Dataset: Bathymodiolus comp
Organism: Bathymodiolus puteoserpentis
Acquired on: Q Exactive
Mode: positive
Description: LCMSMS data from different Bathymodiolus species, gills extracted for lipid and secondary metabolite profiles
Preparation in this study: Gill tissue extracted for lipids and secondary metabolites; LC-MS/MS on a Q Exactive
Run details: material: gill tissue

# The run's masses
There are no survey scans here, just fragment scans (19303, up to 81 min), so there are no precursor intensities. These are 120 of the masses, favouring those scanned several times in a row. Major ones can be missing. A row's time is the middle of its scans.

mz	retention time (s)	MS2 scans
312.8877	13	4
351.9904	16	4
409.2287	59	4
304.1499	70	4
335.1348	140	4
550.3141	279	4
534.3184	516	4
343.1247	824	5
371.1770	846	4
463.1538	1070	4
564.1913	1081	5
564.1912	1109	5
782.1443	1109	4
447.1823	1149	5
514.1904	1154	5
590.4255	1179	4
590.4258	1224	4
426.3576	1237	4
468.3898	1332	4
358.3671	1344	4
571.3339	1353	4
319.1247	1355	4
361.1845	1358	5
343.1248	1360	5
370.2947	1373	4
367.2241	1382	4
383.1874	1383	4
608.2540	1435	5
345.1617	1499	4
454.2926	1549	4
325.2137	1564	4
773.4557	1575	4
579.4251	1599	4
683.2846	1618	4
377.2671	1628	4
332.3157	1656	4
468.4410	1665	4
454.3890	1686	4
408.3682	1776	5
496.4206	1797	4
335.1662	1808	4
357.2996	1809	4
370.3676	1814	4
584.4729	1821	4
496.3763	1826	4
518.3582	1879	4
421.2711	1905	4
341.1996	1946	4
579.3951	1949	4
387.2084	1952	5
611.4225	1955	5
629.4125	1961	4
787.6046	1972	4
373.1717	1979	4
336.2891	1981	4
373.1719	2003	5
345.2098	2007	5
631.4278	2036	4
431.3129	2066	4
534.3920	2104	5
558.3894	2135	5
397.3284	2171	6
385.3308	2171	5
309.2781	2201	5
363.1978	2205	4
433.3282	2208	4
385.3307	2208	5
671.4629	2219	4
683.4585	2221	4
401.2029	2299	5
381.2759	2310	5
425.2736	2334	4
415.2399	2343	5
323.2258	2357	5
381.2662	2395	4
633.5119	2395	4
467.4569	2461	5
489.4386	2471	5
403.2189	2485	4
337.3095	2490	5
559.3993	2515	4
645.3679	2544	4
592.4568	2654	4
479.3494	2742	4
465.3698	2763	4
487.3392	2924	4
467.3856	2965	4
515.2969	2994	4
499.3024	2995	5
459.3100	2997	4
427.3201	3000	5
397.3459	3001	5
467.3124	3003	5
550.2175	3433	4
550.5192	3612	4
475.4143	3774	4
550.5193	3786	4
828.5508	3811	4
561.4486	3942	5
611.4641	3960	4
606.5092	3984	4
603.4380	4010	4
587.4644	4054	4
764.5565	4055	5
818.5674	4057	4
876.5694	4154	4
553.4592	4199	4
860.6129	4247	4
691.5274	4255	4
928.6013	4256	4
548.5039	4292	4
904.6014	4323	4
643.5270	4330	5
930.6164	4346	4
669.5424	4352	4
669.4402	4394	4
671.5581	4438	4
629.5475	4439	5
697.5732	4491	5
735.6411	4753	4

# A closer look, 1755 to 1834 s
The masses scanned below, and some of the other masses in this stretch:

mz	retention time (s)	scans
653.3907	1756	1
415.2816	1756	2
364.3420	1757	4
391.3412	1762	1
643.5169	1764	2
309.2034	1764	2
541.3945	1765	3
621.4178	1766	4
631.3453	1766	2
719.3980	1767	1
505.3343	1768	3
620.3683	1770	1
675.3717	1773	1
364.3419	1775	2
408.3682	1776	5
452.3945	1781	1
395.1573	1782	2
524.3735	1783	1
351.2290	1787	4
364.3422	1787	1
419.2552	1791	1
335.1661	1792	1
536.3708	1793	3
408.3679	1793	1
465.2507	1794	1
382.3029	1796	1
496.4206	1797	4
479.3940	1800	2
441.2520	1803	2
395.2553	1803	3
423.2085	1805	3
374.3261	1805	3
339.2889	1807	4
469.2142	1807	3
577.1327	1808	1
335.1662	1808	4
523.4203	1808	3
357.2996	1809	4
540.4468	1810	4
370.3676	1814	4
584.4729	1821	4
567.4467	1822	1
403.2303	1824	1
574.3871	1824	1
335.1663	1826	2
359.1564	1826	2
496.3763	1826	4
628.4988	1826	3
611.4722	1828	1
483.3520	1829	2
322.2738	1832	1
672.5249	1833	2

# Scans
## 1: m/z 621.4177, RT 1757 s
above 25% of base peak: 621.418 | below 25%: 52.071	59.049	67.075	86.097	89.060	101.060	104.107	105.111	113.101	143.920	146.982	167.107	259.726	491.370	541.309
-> Low-mass fragments fit 104.107 C5H14NO+, 101.060 C5H9O2+, 89.060 C4H9O2+, 86.097 C5H12N+, 59.049 C3H7O+. Formula: undetermined. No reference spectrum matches.

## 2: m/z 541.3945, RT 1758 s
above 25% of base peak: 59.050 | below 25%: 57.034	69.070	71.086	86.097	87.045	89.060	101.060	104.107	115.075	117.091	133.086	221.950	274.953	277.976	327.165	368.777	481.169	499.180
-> Likely PPG (9), CC(O)COC(C)COC(C)COC(C)COC(C)COC(C)COC(C)COC(C)COC(C)CO or a close isomer (C27H56O10, [M+H]+). Confidence 0.77. Likely class: Organooxygen compounds.
Possible structures for C27H56O10 [M+H]+ (probability): PPG (9), CC(O)COC(C)COC(C)COC(C)COC(C)COC(C)COC(C)COC(C)COC(C)CO (0.49); other (0.51)

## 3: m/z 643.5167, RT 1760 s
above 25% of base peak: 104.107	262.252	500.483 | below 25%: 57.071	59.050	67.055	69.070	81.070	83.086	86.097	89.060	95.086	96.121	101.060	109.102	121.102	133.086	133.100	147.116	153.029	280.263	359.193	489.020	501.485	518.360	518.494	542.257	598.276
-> Assigned ions: 518.494 C34H64NO2+, 500.483 C34H62NO+, 104.107 C5H14NO+. [M+H]+ of C36H71N2O5P; a weak lead is CCCCCCCCCC=CCCC=CC(O)C(COP(=O)(O)CCN)NC(=O)CCCCCCCCCCCCCCC or something close to it. Confidence 0.52. Likely class: Sphingolipids.
Possible structures for C36H71N2O5P [M+H]+ (probability): CCCCCCCCCC=CCCC=CC(O)C(COP(=O)(O)CCN)NC(=O)CCCCCCCCCCCCCCC (0.37); other (0.63)

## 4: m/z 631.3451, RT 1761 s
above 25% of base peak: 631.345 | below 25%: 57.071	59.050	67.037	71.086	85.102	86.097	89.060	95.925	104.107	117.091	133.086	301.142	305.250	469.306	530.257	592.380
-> Low-mass fragments fit 133.086 C6H13O3+, 104.107 C5H14NO+, 89.060 C4H9O2+, 86.097 C5H12N+, 59.050 C3H7O+. Formula: undetermined. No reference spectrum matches.

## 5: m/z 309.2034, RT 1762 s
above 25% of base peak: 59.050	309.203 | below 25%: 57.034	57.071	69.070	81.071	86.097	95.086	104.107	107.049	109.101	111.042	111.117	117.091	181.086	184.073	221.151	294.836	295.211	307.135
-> Tentatively 2,2,4-Trimethyl-1,3-pentadienol diisobutyrate, CC(C)C(=O)OCC(C)(C)C(OC(=O)C(C)C)C(C)C (C16H30O4, [M+Na]+). Confidence 0.51.
Possible structures for C16H30O4 [M+Na]+ (probability): 2,2,4-Trimethyl-1,3-pentadienol diisobutyrate, CC(C)C(=O)OCC(C)(C)C(OC(=O)C(C)C)C(C)C (0.51); other (0.49)

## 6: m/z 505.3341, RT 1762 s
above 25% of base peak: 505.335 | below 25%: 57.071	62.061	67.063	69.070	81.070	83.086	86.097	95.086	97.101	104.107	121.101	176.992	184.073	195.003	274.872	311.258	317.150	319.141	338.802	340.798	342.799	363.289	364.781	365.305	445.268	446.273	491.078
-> Ion formula C24H50NaO9+; adduct and structure open. This ion alone may not settle the call.

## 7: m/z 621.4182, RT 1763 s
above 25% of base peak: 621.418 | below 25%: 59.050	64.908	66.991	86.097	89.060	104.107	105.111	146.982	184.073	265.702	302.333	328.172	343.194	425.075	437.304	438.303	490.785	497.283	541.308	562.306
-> Low-mass fragments fit 104.107 C5H14NO+, 86.097 C5H12N+. Formula: undetermined. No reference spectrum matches.

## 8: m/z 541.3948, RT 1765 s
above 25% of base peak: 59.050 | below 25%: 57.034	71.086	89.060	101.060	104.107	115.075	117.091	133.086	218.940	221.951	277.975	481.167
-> Likely PPG (9), CC(O)COC(C)COC(C)COC(C)COC(C)COC(C)COC(C)COC(C)COC(C)CO or a close isomer (C27H56O10, [M+H]+). Confidence 0.77. Likely class: Organooxygen compounds.
Possible structures for C27H56O10 [M+H]+ (probability): PPG (9), CC(O)COC(C)COC(C)COC(C)COC(C)COC(C)COC(C)COC(C)COC(C)CO (0.50); other (0.50)

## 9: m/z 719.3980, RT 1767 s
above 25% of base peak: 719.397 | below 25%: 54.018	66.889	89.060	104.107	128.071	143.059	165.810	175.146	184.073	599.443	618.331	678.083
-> Low-mass fragments fit 128.071 C6H10NO2+, 104.107 C5H14NO+, 89.060 C4H9O2+. Formula: undetermined. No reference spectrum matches.

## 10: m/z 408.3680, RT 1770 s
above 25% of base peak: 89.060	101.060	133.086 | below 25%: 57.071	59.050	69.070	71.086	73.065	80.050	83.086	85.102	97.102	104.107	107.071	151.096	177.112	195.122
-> C22H50NO5+; most likely C22H46O5 as [M+NH4]+. No structure assigned. Confidence 0.91.
Possible structures for C22H46O5 [M+NH4]+ (probability): 2-[2-[2-(2-tetradecoxyethoxy)ethoxy]ethoxy]ethanol, CCCCCCCCCCCCCCOCCOCCOCCOCCO (0.45); other (0.55)

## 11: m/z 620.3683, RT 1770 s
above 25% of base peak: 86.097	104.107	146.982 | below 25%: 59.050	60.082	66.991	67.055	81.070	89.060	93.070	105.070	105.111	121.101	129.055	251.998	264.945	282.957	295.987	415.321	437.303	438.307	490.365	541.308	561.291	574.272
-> Tentatively the lipid LPC 24:5 (C32H56NO7P, [M+Na]+). Confidence 0.69.

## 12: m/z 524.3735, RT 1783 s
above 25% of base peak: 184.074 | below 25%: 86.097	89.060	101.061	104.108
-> Fragment formulas: 184.074 C5H15NO4P+, 104.108 C5H14NO+, 101.061 C5H9O2+. Ion formula C26H55NO7P+; adduct and structure open. Confidence 1.00. Likely class: Glycerophospholipids.

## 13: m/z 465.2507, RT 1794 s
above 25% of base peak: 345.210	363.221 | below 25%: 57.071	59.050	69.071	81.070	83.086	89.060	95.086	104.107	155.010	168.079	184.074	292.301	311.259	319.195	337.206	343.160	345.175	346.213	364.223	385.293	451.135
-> Low-mass fragments fit 104.107 C5H14NO+, 83.086 C6H11+, 69.071 C5H9+. Formula: undetermined. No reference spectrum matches.

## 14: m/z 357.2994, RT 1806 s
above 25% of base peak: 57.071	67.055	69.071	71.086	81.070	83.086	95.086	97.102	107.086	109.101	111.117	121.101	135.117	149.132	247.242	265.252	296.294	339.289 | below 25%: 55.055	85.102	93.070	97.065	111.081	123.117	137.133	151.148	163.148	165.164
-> Fragments: 135.117 C10H15+, 121.101 C9H13+. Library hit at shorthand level: MG 18:1 | C21H40O4 | [M+H]+. Compound class: monoacylglycerol.

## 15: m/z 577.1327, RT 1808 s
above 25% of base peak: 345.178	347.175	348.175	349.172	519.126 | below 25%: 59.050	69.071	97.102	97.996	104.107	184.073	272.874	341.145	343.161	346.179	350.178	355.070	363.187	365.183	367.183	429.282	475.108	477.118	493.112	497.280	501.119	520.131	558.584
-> Low-mass fragments fit 104.107 C5H14NO+, 97.102 C7H13+. Formula: undetermined. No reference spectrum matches.

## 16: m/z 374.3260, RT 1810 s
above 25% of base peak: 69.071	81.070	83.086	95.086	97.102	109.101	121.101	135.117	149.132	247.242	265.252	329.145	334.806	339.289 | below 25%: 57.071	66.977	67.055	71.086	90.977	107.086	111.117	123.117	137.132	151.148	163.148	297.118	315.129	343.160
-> Comes out with scan 14, and the two masses fit one molecule, C21H40O4, as [M+H]+ there and [M+NH4]+ here. Fragment formulas: 339.289 C21H39O3+, 265.252 C18H33O+. Level 3: C21H40O4 | [M+NH4]+ | MG 18:1 or isomer. Belongs to monoacylglycerol.

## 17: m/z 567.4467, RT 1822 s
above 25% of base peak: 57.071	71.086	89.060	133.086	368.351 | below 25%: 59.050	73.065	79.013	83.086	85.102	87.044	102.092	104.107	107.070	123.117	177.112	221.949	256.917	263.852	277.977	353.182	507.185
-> Fragments: 133.086 C6H13O3+, 89.060 C4H9O2+, 57.071 C4H9+. C30H63O9+; most likely C30H62O9 as [M+H]+. No structure assigned. Confidence 0.95. Likely class: Organooxygen compounds.
Possible structures for C30H62O9 [M+H]+ (probability): CCCCCCCCCCCCCCOCCOCCOCCOCCOCCOCCOCCOCCO (0.51); other (0.49)

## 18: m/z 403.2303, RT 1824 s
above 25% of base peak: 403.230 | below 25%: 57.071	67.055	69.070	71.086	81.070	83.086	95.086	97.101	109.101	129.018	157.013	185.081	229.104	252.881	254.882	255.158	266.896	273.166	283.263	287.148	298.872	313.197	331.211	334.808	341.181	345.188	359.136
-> Low-mass fragments fit 129.018 C5H5O4+, 109.101 C8H13+, 95.086 C7H11+, 81.070 C6H9+, 69.070 C5H9+. Formula: undetermined. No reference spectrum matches.

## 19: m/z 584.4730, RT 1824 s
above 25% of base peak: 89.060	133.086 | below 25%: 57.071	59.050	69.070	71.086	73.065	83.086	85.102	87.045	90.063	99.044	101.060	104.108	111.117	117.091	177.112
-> Appears at about the same time as scan 17, and the two masses fit one molecule, C30H62O9, as [M+H]+ there and [M+NH4]+ here. [M+NH4]+ of C30H62O9; a weak lead is CCCCCCCCCCCCCCOCCOCCOCCOCCOCCOCCOCCOCCO or something close to it. Confidence 0.60.

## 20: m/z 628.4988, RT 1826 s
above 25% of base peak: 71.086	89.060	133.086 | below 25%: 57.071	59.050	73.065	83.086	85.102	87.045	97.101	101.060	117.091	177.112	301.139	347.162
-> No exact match. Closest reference: Polidocanol, CCCCCCCCCCCCOCCOCCOCCOCCOCCOCCOCCOCCOCCO ([M+NH4]+ 600.4681), shifted by +28.0313 (+C2H4). Likely C32H66O10, observed as [M+NH4]+. Most simply C2H4 more (chain two carbons longer, or two methyls), position undetermined. Treat the relationship as a lead only.

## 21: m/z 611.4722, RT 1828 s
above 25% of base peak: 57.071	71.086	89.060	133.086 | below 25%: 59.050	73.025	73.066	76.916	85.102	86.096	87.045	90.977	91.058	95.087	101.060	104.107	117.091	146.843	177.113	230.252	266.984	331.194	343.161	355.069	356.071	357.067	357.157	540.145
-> Appears at about the same time as scan 20, and the two masses fit one molecule, C32H66O10, as [M+NH4]+ there and [M+H]+ here. [M+H]+ of C32H66O10; a weak lead is CCCCCCCCCCCCCCOCCOCCOCCOCCOCCOCCOCCOCCOCCO or something close to it. Confidence 0.54. Likely class: Organooxygen compounds.

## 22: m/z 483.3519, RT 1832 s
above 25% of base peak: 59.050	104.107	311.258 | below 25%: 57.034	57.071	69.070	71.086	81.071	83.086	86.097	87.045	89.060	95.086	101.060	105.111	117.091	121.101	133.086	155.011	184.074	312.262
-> Likely PPG (8), CC(O)COC(C)COC(C)COC(C)COC(C)COC(C)COC(C)COC(C)CO or a close isomer (C24H50O9, [M+H]+). Confidence 0.80. Likely class: Organooxygen compounds.
Possible structures for C24H50O9 [M+H]+ (probability): PPG (8), CC(O)COC(C)COC(C)COC(C)COC(C)COC(C)COC(C)COC(C)CO (0.21); CC(O)COC(C)COC(C)COC(C)COCC(C)OCC(C)OCC(C)OCC(C)O (0.13); other (0.66)

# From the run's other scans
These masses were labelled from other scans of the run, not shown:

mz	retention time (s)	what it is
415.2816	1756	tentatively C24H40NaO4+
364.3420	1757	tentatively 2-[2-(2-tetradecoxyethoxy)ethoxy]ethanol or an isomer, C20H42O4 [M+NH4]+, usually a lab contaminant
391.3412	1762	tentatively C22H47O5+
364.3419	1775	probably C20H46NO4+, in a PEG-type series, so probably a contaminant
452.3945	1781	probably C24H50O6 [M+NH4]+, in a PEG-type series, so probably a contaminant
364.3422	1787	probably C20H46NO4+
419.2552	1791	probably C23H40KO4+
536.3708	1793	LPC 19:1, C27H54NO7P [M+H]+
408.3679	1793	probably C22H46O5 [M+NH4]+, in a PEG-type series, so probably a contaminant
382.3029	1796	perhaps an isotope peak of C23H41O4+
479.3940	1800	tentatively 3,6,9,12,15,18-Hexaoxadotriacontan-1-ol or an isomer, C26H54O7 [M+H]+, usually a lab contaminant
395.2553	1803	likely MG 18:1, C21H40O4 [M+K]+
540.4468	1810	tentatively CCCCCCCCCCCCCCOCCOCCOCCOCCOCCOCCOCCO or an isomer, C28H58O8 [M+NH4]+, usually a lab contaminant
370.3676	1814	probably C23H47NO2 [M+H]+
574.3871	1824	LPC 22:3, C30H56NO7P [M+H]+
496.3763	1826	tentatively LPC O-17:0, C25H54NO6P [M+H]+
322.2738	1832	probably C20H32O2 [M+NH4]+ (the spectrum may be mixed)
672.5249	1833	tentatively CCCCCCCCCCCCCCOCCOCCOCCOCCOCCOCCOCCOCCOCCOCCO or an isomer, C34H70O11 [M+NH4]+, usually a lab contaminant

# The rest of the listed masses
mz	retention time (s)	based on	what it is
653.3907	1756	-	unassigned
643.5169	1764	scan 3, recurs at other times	tentatively CCCCCCCCCC=CCCC=CC(O)C(COP(=O)(O)CCN)NC(=O)CCCCCCCCCCCCCCC or an isomer, C36H71N2O5P [M+H]+ (perhaps background, or a peak's tail)
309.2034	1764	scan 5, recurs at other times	tentatively 2,2,4-Trimethyl-1,3-pentadienol diisobutyrate, C16H30O4 [M+Na]+, usually a lab contaminant (perhaps background, or a peak's tail)
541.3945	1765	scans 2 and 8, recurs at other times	likely PPG (9) or an isomer, C27H56O10 [M+H]+, usually a lab contaminant (perhaps background, or a peak's tail)
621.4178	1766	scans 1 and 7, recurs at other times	unassigned (perhaps background, or a peak's tail)
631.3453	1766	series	likely a PEG-type polymer or detergent, in a series with steps of C2H4O
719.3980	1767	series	likely a PEG-type polymer or detergent, in a series with steps of C2H4O
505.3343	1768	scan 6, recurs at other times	probably C24H50NaO9+ (perhaps background, or a peak's tail)
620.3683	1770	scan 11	tentatively LPC 24:5, C32H56NO7P [M+Na]+
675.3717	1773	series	likely a PEG-type polymer or detergent, in a series with steps of C2H4O
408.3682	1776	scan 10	probably C22H46O5 [M+NH4]+, in a PEG-type series, so probably a contaminant
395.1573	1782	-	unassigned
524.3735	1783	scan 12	C26H55NO7P+
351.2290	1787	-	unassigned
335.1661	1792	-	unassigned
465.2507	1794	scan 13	unassigned
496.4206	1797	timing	probably [M+NH4]+ of the molecule that gives 479.3940 (tentatively 3,6,9,12,15,18-Hexaoxadotriacontan-1-ol or an isomer), usually a lab contaminant
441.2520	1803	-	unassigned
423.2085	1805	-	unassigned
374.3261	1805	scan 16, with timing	probably [M+NH4]+ of the molecule that gives 357.2996 (putatively MG 18:1)
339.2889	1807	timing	probably [M+H-H2O]+ of the molecule that gives 357.2996 (putatively MG 18:1)
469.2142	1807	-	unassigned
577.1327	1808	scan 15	unassigned
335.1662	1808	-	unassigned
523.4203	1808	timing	probably [M+H]+ of the molecule that gives 540.4468 (tentatively CCCCCCCCCCCCCCOCCOCCOCCOCCOCCOCCOCCO or an isomer), usually a lab contaminant
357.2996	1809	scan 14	putatively MG 18:1, C21H40O4 [M+H]+
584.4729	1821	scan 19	tentatively CCCCCCCCCCCCCCOCCOCCOCCOCCOCCOCCOCCOCCO or an isomer, C30H62O9 [M+NH4]+, usually a lab contaminant
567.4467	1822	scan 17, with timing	probably [M+H]+ of the molecule that gives 584.4729 (tentatively CCCCCCCCCCCCCCOCCOCCOCCOCCOCCOCCOCCOCCO or an isomer), usually a lab contaminant
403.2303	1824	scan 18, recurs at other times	unassigned (perhaps background, or a peak's tail)
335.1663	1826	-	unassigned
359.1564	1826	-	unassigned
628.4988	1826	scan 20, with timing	probably [M+NH4]+ of the molecule that gives 611.4722 (tentatively CCCCCCCCCCCCCCOCCOCCOCCOCCOCCOCCOCCOCCOCCO or an isomer), usually a lab contaminant
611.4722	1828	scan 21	tentatively CCCCCCCCCCCCCCOCCOCCOCCOCCOCCOCCOCCOCCOCCO or an isomer, C32H66O10 [M+H]+, usually a lab contaminant
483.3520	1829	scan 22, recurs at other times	likely PPG (8) or an isomer, C24H50O9 [M+H]+, usually a lab contaminant (perhaps background, or a peak's tail)

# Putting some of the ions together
- At 1800 s, 2 masses probably come from one molecule, tentatively 3,6,9,12,15,18-Hexaoxadotriacontan-1-ol or an isomer (C26H54O7), usually a lab contaminant: 479.3940 [M+H]+ and 496.4206 [M+NH4]+.
- At 1809 s, 3 masses probably come from one molecule, putatively MG 18:1 (C21H40O4): 357.2996 [M+H]+, 374.3261 [M+NH4]+ and 339.2889 [M+H-H2O]+.
- At 1810 s, 2 masses probably come from one molecule, tentatively CCCCCCCCCCCCCCOCCOCCOCCOCCOCCOCCOCCO or an isomer (C28H58O8), usually a lab contaminant: 540.4468 [M+NH4]+ and 523.4203 [M+H]+.
- At 1821 s, 2 masses probably come from one molecule, tentatively CCCCCCCCCCCCCCOCCOCCOCCOCCOCCOCCOCCOCCO or an isomer (C30H62O9), usually a lab contaminant: 584.4729 [M+NH4]+ and 567.4467 [M+H]+.
- At 1828 s, 2 masses probably come from one molecule, tentatively CCCCCCCCCCCCCCOCCOCCOCCOCCOCCOCCOCCOCCOCCO or an isomer (C32H66O10), usually a lab contaminant: 611.4722 [M+H]+ and 628.4988 [M+NH4]+.